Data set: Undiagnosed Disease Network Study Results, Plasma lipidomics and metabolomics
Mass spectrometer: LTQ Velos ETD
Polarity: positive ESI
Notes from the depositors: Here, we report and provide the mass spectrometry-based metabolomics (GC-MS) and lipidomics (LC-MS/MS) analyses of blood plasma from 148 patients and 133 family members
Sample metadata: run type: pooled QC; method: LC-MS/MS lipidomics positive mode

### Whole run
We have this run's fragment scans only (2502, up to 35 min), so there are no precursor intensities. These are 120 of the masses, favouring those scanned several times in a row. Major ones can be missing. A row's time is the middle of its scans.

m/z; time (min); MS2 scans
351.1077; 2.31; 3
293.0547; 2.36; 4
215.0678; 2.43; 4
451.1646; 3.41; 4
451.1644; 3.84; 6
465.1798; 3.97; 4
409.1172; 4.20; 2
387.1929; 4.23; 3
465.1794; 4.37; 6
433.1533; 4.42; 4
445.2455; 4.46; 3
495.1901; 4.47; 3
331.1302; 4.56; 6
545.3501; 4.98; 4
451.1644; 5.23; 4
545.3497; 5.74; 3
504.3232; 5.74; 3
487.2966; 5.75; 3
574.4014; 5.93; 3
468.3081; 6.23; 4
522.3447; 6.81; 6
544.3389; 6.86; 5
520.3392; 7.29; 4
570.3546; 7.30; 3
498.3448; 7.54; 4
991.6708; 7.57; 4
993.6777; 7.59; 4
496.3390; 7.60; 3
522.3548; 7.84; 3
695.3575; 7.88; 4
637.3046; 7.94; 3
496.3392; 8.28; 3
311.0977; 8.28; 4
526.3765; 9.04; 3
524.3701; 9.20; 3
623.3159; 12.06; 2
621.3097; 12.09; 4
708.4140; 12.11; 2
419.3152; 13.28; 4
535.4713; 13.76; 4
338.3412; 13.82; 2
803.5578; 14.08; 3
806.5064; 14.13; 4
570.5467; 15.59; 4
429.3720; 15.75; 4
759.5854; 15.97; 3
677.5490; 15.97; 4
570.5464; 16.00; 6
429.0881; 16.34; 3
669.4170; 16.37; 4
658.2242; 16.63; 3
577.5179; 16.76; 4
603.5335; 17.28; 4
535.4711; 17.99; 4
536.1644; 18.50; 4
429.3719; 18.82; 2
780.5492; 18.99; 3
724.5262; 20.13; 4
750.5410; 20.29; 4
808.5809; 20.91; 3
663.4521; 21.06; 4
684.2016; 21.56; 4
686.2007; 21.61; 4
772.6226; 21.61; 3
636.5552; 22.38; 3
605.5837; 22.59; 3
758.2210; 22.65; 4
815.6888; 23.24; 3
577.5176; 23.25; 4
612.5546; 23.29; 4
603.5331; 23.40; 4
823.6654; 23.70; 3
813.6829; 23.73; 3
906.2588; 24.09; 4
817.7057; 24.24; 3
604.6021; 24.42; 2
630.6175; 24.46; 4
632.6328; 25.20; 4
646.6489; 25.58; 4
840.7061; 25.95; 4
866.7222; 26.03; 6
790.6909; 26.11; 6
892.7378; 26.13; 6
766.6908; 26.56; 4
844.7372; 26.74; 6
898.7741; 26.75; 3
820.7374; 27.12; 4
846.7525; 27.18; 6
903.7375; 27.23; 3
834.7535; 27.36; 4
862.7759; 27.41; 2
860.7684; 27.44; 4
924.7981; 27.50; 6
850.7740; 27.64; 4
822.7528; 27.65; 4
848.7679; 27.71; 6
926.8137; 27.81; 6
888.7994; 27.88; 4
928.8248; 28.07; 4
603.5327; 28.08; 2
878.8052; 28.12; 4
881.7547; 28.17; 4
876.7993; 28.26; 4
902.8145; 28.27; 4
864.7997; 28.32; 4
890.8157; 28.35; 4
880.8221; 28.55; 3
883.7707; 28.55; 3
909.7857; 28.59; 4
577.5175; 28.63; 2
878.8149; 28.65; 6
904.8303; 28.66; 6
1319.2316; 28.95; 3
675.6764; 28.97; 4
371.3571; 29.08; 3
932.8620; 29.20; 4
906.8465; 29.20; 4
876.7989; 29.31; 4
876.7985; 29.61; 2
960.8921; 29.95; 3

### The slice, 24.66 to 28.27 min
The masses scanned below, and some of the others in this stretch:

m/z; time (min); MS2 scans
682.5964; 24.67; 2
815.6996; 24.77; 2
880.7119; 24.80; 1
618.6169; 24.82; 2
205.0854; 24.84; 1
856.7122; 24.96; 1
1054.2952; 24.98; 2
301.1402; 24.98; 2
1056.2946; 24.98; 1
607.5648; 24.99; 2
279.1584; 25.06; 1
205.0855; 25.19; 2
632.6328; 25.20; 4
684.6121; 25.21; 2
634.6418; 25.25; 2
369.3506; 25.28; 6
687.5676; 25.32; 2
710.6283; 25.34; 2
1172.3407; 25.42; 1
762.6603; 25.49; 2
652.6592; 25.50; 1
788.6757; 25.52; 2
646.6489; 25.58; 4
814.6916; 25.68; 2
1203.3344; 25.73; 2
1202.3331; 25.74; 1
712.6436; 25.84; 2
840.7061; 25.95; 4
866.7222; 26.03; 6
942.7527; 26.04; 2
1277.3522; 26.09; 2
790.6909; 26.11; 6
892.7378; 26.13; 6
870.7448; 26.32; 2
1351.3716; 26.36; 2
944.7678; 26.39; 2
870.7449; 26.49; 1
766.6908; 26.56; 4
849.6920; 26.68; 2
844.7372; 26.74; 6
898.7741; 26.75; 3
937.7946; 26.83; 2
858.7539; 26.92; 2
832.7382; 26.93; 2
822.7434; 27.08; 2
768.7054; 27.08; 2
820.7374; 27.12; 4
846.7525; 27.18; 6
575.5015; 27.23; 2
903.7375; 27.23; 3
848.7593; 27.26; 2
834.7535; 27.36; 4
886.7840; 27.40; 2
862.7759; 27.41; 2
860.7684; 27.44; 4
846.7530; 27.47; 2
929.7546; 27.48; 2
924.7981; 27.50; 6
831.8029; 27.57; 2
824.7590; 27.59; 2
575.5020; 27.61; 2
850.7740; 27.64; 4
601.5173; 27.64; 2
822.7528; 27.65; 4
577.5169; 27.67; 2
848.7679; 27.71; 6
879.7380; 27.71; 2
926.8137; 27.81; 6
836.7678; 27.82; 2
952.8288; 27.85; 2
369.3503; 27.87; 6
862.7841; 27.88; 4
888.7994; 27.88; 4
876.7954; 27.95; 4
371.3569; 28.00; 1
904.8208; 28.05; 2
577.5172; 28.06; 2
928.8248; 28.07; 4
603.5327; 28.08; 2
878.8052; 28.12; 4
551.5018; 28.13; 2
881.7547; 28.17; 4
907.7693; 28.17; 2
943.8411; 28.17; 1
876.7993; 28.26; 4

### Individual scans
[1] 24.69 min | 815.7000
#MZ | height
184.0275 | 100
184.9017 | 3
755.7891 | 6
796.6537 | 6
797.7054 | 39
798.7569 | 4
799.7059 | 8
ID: Best ion formula, uncertain: C47H96N2O6P+. A better scan would help confirm this. Estimated probability 0.73.

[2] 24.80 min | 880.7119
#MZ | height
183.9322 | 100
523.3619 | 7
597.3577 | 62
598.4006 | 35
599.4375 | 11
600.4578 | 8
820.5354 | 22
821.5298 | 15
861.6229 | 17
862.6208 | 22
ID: Ion formula C52H99NO7P+; adduct and structure open. A better scan would help confirm this. Some main peaks are unassigned, so the spectrum may be mixed.

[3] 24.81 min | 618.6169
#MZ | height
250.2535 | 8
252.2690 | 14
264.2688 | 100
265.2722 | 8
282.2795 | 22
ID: [M+H-H2O]+ of Cer 18:1;O2/23:0, C41H81NO3 (rule-based lipid annotation).
Fragment ions:
  m/z 250.2535 C17H32N+
  m/z 252.2690 C17H34N+
  m/z 264.2688 C18H34N+
  m/z 282.2795 C18H36NO+

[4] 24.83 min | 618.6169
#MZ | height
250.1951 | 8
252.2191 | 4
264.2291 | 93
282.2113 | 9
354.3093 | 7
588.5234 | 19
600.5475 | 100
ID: Ion formula C41H80NO2+; adduct and structure open. A better scan would help confirm this. Some main peaks are unassigned, so the spectrum may be mixed.

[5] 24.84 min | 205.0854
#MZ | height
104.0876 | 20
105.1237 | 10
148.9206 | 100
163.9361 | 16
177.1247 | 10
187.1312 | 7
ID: Best ion formula, uncertain: C12H13O3+. A better scan would help confirm this. Some main peaks are unassigned, so the spectrum may be mixed.

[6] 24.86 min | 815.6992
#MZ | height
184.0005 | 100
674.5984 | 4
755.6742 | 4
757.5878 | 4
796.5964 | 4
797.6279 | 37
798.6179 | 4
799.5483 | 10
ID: Probably SM 42:1;O2, C47H95N2O6P, as [M+H]+. A better scan would help confirm this. Estimated probability 0.78.
Fragment ions:
  m/z 184.0005 C3H7NO6P+

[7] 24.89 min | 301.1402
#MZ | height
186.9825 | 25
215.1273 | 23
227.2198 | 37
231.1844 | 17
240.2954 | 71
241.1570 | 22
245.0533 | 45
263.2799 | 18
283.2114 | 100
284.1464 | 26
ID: Best ion formula, uncertain: C16H22NaO4+. A better scan would help confirm this.

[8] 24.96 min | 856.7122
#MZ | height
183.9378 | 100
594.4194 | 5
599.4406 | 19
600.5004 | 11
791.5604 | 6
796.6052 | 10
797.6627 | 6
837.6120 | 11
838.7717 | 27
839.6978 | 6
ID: Best ion formula, uncertain: C50H99NO7P+. A better scan would help confirm this.

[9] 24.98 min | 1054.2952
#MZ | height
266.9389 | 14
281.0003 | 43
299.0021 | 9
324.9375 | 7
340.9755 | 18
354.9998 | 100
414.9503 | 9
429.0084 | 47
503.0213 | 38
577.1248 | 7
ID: Reads as siloxane background ion. A better scan would help confirm this. Estimated probability 0.93.

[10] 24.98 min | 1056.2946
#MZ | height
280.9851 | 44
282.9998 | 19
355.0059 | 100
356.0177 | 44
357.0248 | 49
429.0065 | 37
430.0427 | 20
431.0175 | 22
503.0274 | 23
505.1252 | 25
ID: Reads as siloxane background ion. A better scan would help confirm this. Estimated probability 0.93.

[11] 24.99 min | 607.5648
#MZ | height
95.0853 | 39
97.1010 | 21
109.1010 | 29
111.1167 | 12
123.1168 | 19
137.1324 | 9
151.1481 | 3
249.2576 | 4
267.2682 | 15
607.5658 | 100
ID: Ion formula C39H75O4+; adduct and structure open. Estimated probability 1.00. Class: Glycerolipids.
Fragment ions:
  m/z 95.0853 C7H11+
  m/z 97.1010 C7H13+
  m/z 109.1010 C8H13+
  m/z 111.1167 C8H15+
  m/z 123.1168 C9H15+
  m/z 137.1324 C10H17+
  m/z 151.1481 C11H19+
  m/z 249.2576 C18H33+
  m/z 267.2682 C18H35O+
  m/z 607.5658 precursor

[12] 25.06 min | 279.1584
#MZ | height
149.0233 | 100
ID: Ion C16H23O4+, likely [M+H]+ of C16H22O4; structure open. Estimated probability 0.89. Class: Benzene and substituted derivatives. A better scan would help confirm this.
Ranked candidates for C16H22O4 [M+H]+:
  Dibutyl phthalate, CCCCOC(=O)c1ccccc1C(=O)OCCCC: 0.29
  Diisobutyl phthalate, CC(C)COC(=O)c1ccccc1C(=O)OCC(C)C: 0.04
  Octyl hydrogen phthalate, CCCCCCCCOC(=O)c1ccccc1C(=O)O: 0.03
  none of these: 0.64
Fragment ions:
  m/z 149.0233 C8H5O3+

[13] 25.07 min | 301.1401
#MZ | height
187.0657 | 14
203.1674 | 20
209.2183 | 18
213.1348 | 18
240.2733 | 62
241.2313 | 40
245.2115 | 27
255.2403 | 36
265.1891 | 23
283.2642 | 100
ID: Best ion formula, uncertain: C16H22NaO4+. A better scan would help confirm this. Some main peaks are unassigned, so the spectrum may be mixed.

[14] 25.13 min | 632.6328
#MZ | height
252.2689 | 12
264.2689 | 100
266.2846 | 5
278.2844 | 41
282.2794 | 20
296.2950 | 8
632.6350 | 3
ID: Cer 42:1;O2, C42H83NO3, [M+H-H2O]+; ceramide by its class-specific fragments.
Fragment ions:
  m/z 252.2689 C17H34N+
  m/z 264.2689 C18H34N+
  m/z 266.2846 C18H36N+
  m/z 278.2844 C19H36N+
  m/z 282.2794 C18H36NO+
  m/z 296.2950 C19H38NO+
  m/z 632.6350 precursor

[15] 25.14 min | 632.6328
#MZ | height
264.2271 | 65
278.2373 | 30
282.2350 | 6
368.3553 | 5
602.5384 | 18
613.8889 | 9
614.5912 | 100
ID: Best ion formula, uncertain: C42H82NO2+. A better scan would help confirm this. Some main peaks are unassigned, so the spectrum may be mixed.

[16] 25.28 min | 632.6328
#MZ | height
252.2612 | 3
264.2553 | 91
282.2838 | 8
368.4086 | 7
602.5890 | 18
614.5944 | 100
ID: Best ion formula, uncertain: C42H82NO2+. A better scan would help confirm this.

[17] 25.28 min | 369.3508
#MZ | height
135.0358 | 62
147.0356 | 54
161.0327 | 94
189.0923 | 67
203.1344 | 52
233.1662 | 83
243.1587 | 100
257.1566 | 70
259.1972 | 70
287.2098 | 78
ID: Ion formula C27H45+; adduct and structure open. A better scan would help confirm this. Some main peaks are unassigned, so the spectrum may be mixed.

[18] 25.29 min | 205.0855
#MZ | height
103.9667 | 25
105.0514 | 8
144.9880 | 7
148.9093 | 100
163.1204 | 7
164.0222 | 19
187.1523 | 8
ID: Ion formula C12H13O3+; adduct and structure open. A better scan would help confirm this. Some main peaks are unassigned, so the spectrum may be mixed.

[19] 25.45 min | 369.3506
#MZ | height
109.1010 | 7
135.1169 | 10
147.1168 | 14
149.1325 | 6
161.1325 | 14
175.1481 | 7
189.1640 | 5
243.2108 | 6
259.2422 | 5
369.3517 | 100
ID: Ion formula C27H45+; adduct and structure open. Estimated probability 1.00. Class: Steroids and steroid derivatives.
Fragment ions:
  m/z 109.1010 C8H13+
  m/z 135.1169 C10H15+
  m/z 147.1168 C11H15+
  m/z 149.1325 C11H17+
  m/z 161.1325 C12H17+
  m/z 175.1481 C13H19+
  m/z 189.1640 C14H21+
  m/z 243.2108 C18H27+
  m/z 259.2422 C19H31+
  m/z 369.3517 precursor

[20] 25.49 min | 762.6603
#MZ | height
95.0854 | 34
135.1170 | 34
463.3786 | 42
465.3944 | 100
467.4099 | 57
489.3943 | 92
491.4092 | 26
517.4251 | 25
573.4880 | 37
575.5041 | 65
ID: Level 3: TG 44:3 | C47H84O6 | [M+NH4]+.
Fragment ions:
  m/z 95.0854 C7H11+
  m/z 135.1170 C10H15+
  m/z 463.3786 C29H51O4+
  m/z 465.3944 C29H53O4+
  m/z 467.4099 C29H55O4+
  m/z 489.3943 C31H53O4+
  m/z 491.4092 C31H55O4+
  m/z 517.4251 C33H57O4+
  m/z 573.4880 C37H65O4+
  m/z 575.5041 C37H67O4+

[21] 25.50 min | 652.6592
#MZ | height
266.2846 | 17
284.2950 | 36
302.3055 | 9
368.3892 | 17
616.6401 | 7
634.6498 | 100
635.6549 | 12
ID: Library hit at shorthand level: Cer 42:0;O2 | C42H85NO3 | [M+H]+. Compound class: ceramide.
Fragment ions:
  m/z 266.2846 C18H36N+
  m/z 284.2950 C18H38NO+
  m/z 302.3055 C18H40NO2+
  m/z 368.3892 C24H50NO+
  m/z 616.6401 C42H82NO+ (loss of 2 H2O)
  m/z 634.6498 C42H84NO2+ (loss of H2O)

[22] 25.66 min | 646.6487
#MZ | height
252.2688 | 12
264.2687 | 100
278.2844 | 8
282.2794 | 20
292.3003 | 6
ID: Level 3: Cer 18:1;O2/25:0 | C43H85NO3 | [M+H-H2O]+.
Fragment ions:
  m/z 252.2688 C17H34N+
  m/z 264.2687 C18H34N+
  m/z 278.2844 C19H36N+
  m/z 282.2794 C18H36NO+
  m/z 292.3003 C20H38N+

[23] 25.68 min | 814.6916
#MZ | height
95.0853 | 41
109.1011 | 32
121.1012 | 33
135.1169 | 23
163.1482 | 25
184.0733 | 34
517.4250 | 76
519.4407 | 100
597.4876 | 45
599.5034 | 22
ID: Level 3: TG 48:5 | C51H88O6 | [M+NH4]+. Sum composition; the individual chains are not resolved.
Fragment ions:
  m/z 95.0853 C7H11+
  m/z 109.1011 C8H13+
  m/z 121.1012 C9H13+
  m/z 135.1169 C10H15+
  m/z 163.1482 C12H19+
  m/z 517.4250 C33H57O4+
  m/z 519.4407 C33H59O4+
  m/z 597.4876 C39H65O4+
  m/z 599.5034 C39H67O4+

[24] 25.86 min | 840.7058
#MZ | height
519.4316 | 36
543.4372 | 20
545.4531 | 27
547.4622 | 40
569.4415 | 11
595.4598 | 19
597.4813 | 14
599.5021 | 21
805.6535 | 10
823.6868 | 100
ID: Lipid: TG 50:6 (C53H90O6, [M+NH4]+).
Fragment ions:
  m/z 569.4415 C36H59NO4+•
  m/z 595.4598 C38H61NO4+•
  m/z 599.5021 C39H67O4+

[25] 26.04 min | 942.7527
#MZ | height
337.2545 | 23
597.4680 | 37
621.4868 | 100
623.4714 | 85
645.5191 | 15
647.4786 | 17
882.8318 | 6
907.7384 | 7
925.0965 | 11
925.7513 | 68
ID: Ion formula C61H100NO6+; adduct and structure open. Estimated probability 0.92. Class: Glycerolipids.
Fragment ions:
  m/z 597.4680 C42H61O2+
  m/z 621.4868 C41H65O4+
  m/z 623.4714 C43H61NO2+•
  m/z 925.7513 C61H99NO5+•

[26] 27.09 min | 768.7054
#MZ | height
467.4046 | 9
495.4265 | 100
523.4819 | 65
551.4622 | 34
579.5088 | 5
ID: Ion formula C47H94NO6+; adduct and structure open. Estimated probability 0.98. Class: Glycerolipids.

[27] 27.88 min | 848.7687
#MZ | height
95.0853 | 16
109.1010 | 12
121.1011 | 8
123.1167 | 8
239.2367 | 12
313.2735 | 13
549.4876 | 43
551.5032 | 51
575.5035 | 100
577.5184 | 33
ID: Lipid: TG 50:2 (C53H98O6, [M+NH4]+).
Fragment ions:
  m/z 95.0853 C7H11+
  m/z 109.1010 C8H13+
  m/z 121.1011 C9H13+
  m/z 123.1167 C9H15+
  m/z 239.2367 C16H31O+
  m/z 313.2735 C19H37O3+
  m/z 549.4876 C35H65O4+
  m/z 551.5032 C35H67O4+
  m/z 575.5035 C37H67O4+
  m/z 577.5184 C37H69O4+

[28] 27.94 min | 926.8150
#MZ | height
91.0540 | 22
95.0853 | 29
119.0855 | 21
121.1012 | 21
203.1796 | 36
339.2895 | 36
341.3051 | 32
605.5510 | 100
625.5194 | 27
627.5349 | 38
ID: Lipid: TG 56:5 (C59H104O6, [M+NH4]+).
Fragment ions:
  m/z 91.0540 C7H7+
  m/z 95.0853 C7H11+
  m/z 119.0855 C9H11+
  m/z 121.1012 C9H13+
  m/z 203.1796 C15H23+
  m/z 339.2895 C21H39O3+
  m/z 341.3051 C21H41O3+
  m/z 605.5510 C39H73O4+
  m/z 625.5194 C41H69O4+
  m/z 627.5349 C41H71O4+

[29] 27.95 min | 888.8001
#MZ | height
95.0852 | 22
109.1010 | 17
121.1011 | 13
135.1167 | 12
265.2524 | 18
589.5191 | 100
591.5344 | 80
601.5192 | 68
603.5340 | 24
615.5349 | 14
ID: Level 3: TG 53:3 | C56H102O6 | [M+NH4]+.
Fragment ions:
  m/z 95.0852 C7H11+
  m/z 109.1010 C8H13+
  m/z 121.1011 C9H13+
  m/z 135.1167 C10H15+
  m/z 265.2524 C18H33O+
  m/z 589.5191 C38H69O4+
  m/z 591.5344 C38H71O4+
  m/z 601.5192 C39H69O4+
  m/z 603.5340 C39H71O4+
  m/z 615.5349 C40H71O4+

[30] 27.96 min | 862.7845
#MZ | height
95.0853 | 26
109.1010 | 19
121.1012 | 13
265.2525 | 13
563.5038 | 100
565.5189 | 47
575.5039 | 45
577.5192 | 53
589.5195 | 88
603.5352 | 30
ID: Lipid: TG 51:2 (C54H100O6, [M+NH4]+). Sum composition; the individual chains are not resolved.
Fragment ions:
  m/z 95.0853 C7H11+
  m/z 109.1010 C8H13+
  m/z 121.1012 C9H13+
  m/z 265.2525 C18H33O+
  m/z 563.5038 C36H67O4+
  m/z 565.5189 C36H69O4+
  m/z 575.5039 C37H67O4+
  m/z 577.5192 C37H69O4+
  m/z 589.5195 C38H69O4+
  m/z 603.5352 C39H71O4+

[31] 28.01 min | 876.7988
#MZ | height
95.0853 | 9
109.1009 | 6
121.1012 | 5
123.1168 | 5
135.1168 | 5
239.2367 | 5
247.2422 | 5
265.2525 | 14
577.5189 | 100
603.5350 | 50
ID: Level 3: TG 52:2 | C55H102O6 | [M+NH4]+.
Fragment ions:
  m/z 95.0853 C7H11+
  m/z 109.1009 C8H13+
  m/z 121.1012 C9H13+
  m/z 123.1168 C9H15+
  m/z 135.1168 C10H15+
  m/z 239.2367 C16H31O+
  m/z 247.2422 C18H31+
  m/z 265.2525 C18H33O+
  m/z 577.5189 C37H69O4+
  m/z 603.5350 C39H71O4+

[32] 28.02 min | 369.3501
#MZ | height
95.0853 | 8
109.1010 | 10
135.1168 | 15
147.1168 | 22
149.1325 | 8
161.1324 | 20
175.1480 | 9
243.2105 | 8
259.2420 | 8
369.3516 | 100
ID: Ion formula C27H45+; adduct and structure open. Estimated probability 1.00. Class: Steroids and steroid derivatives.
Fragment ions:
  m/z 95.0853 C7H11+
  m/z 109.1010 C8H13+
  m/z 135.1168 C10H15+
  m/z 147.1168 C11H15+
  m/z 149.1325 C11H17+
  m/z 161.1324 C12H17+
  m/z 175.1480 C13H19+
  m/z 243.2105 C18H27+
  m/z 259.2420 C19H31+
  m/z 369.3516 precursor

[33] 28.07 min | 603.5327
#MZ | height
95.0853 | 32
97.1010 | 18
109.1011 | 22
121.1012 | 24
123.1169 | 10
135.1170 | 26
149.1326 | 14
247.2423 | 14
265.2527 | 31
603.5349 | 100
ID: Ion formula C39H71O4+; adduct and structure open. Estimated probability 1.00. Class: Glycerolipids.
Fragment ions:
  m/z 95.0853 C7H11+
  m/z 97.1010 C7H13+
  m/z 109.1011 C8H13+
  m/z 121.1012 C9H13+
  m/z 123.1169 C9H15+
  m/z 135.1170 C10H15+
  m/z 149.1326 C11H17+
  m/z 247.2423 C18H31+
  m/z 265.2527 C18H33O+
  m/z 603.5349 precursor

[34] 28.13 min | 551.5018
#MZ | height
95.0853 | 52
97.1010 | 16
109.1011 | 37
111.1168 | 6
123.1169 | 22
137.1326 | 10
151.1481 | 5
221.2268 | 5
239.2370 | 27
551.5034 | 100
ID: Ion formula C35H67O4+; adduct and structure open. Estimated probability 1.00. Class: Glycerolipids.
Fragment ions:
  m/z 95.0853 C7H11+
  m/z 97.1010 C7H13+
  m/z 109.1011 C8H13+
  m/z 111.1168 C8H15+
  m/z 123.1169 C9H15+
  m/z 137.1326 C10H17+
  m/z 151.1481 C11H19+
  m/z 221.2268 C16H29+
  m/z 239.2370 C16H31O+
  m/z 551.5034 precursor

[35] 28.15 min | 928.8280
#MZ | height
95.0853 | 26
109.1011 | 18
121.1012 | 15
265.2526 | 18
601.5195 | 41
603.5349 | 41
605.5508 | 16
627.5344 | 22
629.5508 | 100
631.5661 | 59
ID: Level 3: TG 56:4 | C59H106O6 | [M+NH4]+.
Fragment ions:
  m/z 95.0853 C7H11+
  m/z 109.1011 C8H13+
  m/z 121.1012 C9H13+
  m/z 265.2526 C18H33O+
  m/z 601.5195 C39H69O4+
  m/z 603.5349 C39H71O4+
  m/z 605.5508 C39H73O4+
  m/z 627.5344 C41H71O4+
  m/z 629.5508 C41H73O4+
  m/z 631.5661 C41H75O4+

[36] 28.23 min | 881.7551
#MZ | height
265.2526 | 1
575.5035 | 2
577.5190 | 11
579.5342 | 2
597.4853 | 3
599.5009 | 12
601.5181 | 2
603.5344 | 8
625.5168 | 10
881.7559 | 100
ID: Ion C55H102NaO6+, likely [M+Na]+ of C55H102O6; structure open. Estimated probability 0.94. Class: Glycerolipids.
Fragment ions:
  m/z 265.2526 C18H33O+
  m/z 575.5035 C37H67O4+
  m/z 577.5190 C37H69O4+
  m/z 597.4853 C37H66NaO4+
  m/z 625.5168 C39H70NaO4+
  m/z 881.7559 precursor

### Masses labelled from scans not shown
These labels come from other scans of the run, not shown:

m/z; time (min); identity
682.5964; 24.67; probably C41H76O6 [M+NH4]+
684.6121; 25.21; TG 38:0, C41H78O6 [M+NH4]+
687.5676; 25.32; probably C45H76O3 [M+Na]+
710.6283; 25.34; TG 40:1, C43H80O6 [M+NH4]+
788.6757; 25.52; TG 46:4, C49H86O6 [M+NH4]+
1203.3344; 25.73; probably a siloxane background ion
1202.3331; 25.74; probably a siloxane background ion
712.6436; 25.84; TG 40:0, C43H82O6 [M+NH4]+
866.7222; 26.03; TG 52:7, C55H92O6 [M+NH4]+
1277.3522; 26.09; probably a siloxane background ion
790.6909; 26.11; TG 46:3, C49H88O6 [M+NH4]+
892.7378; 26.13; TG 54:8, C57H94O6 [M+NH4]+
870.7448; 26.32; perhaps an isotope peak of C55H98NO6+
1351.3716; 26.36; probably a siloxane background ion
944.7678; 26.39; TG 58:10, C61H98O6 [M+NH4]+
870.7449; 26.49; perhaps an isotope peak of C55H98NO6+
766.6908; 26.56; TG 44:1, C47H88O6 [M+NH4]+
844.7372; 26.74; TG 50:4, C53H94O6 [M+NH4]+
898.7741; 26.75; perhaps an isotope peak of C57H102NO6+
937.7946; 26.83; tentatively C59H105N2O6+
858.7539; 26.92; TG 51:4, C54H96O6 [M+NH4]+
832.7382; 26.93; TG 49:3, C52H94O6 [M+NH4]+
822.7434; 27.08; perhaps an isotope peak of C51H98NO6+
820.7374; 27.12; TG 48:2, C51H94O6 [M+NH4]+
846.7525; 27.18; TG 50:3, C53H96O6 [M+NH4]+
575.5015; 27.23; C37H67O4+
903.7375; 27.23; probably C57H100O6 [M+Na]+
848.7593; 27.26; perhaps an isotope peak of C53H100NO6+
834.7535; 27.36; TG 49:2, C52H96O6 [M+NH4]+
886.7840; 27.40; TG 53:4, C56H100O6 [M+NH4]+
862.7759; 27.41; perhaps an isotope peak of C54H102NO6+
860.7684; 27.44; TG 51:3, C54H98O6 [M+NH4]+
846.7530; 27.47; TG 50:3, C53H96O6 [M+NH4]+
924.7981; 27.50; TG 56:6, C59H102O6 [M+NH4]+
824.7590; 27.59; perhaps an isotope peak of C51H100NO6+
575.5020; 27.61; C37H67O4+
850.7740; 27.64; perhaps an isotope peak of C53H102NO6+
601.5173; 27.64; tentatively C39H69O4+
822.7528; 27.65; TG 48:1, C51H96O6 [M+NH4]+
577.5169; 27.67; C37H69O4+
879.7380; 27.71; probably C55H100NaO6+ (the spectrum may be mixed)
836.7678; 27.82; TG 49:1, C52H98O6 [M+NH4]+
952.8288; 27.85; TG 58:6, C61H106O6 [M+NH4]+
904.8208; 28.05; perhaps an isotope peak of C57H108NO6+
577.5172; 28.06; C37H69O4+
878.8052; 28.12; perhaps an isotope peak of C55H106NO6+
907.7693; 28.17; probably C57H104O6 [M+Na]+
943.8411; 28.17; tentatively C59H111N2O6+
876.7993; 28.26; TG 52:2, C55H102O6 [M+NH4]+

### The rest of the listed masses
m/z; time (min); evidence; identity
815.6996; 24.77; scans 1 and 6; likely SM 42:1;O2, C47H95N2O6P [M+H]+
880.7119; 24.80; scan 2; probably C52H99NO7P+ (the spectrum may be mixed)
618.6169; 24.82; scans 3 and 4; Cer 18:1;O2/23:0, C41H81NO3 [M+H-H2O]+
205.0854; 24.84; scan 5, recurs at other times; tentatively C12H13O3+ (the spectrum may be mixed) (perhaps background, or a peak's tail)
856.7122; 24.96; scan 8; tentatively C50H99NO7P+
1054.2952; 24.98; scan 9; probably a siloxane background ion
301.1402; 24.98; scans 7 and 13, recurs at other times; tentatively C16H22NaO4+ (perhaps background, or a peak's tail)
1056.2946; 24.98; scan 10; probably a siloxane background ion
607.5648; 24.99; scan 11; C39H75O4+
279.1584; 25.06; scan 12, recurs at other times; probably C16H22O4 [M+H]+ (perhaps background, or a peak's tail)
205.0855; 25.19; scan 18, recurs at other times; probably C12H13O3+ (the spectrum may be mixed) (perhaps background, or a peak's tail)
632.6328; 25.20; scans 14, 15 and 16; Cer 42:1;O2, C42H83NO3 [M+H-H2O]+
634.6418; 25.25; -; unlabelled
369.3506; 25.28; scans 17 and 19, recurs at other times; probably C27H45+ (the spectrum may be mixed) (perhaps background, or a peak's tail)
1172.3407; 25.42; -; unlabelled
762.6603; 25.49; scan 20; TG 44:3, C47H84O6 [M+NH4]+
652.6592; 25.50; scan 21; putatively Cer 42:0;O2, C42H85NO3 [M+H]+
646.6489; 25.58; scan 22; Cer 18:1;O2/25:0, C43H85NO3 [M+H-H2O]+
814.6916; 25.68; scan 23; TG 48:5, C51H88O6 [M+NH4]+
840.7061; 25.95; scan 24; TG 50:6, C53H90O6 [M+NH4]+
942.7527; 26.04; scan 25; C61H100NO6+
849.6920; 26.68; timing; probably [M+Na]+ of the molecule that gives 844.7372 (TG 50:4)
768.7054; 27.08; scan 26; C47H94NO6+
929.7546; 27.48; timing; probably [M+Na]+ of the molecule that gives 924.7981 (TG 56:6)
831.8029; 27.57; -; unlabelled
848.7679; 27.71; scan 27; TG 50:2, C53H98O6 [M+NH4]+
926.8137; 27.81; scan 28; TG 56:5, C59H104O6 [M+NH4]+
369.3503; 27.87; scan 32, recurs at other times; C27H45+ (perhaps background, or a peak's tail)
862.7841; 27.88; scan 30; TG 51:2, C54H100O6 [M+NH4]+
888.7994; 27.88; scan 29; TG 53:3, C56H102O6 [M+NH4]+
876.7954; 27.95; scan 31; TG 52:2, C55H102O6 [M+NH4]+
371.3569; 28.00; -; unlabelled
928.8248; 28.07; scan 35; TG 56:4, C59H106O6 [M+NH4]+
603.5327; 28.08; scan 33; C39H71O4+
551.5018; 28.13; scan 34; C35H67O4+
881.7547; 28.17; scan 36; probably C55H102O6 [M+Na]+

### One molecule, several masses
- At 26.74 min, 2 masses probably come from one molecule, TG 50:4 (C53H94O6): 844.7372 [M+NH4]+ and 849.6920 [M+Na]+.
- At 27.50 min, 2 masses probably come from one molecule, TG 56:6 (C59H102O6): 924.7981 [M+NH4]+ and 929.7546 [M+Na]+.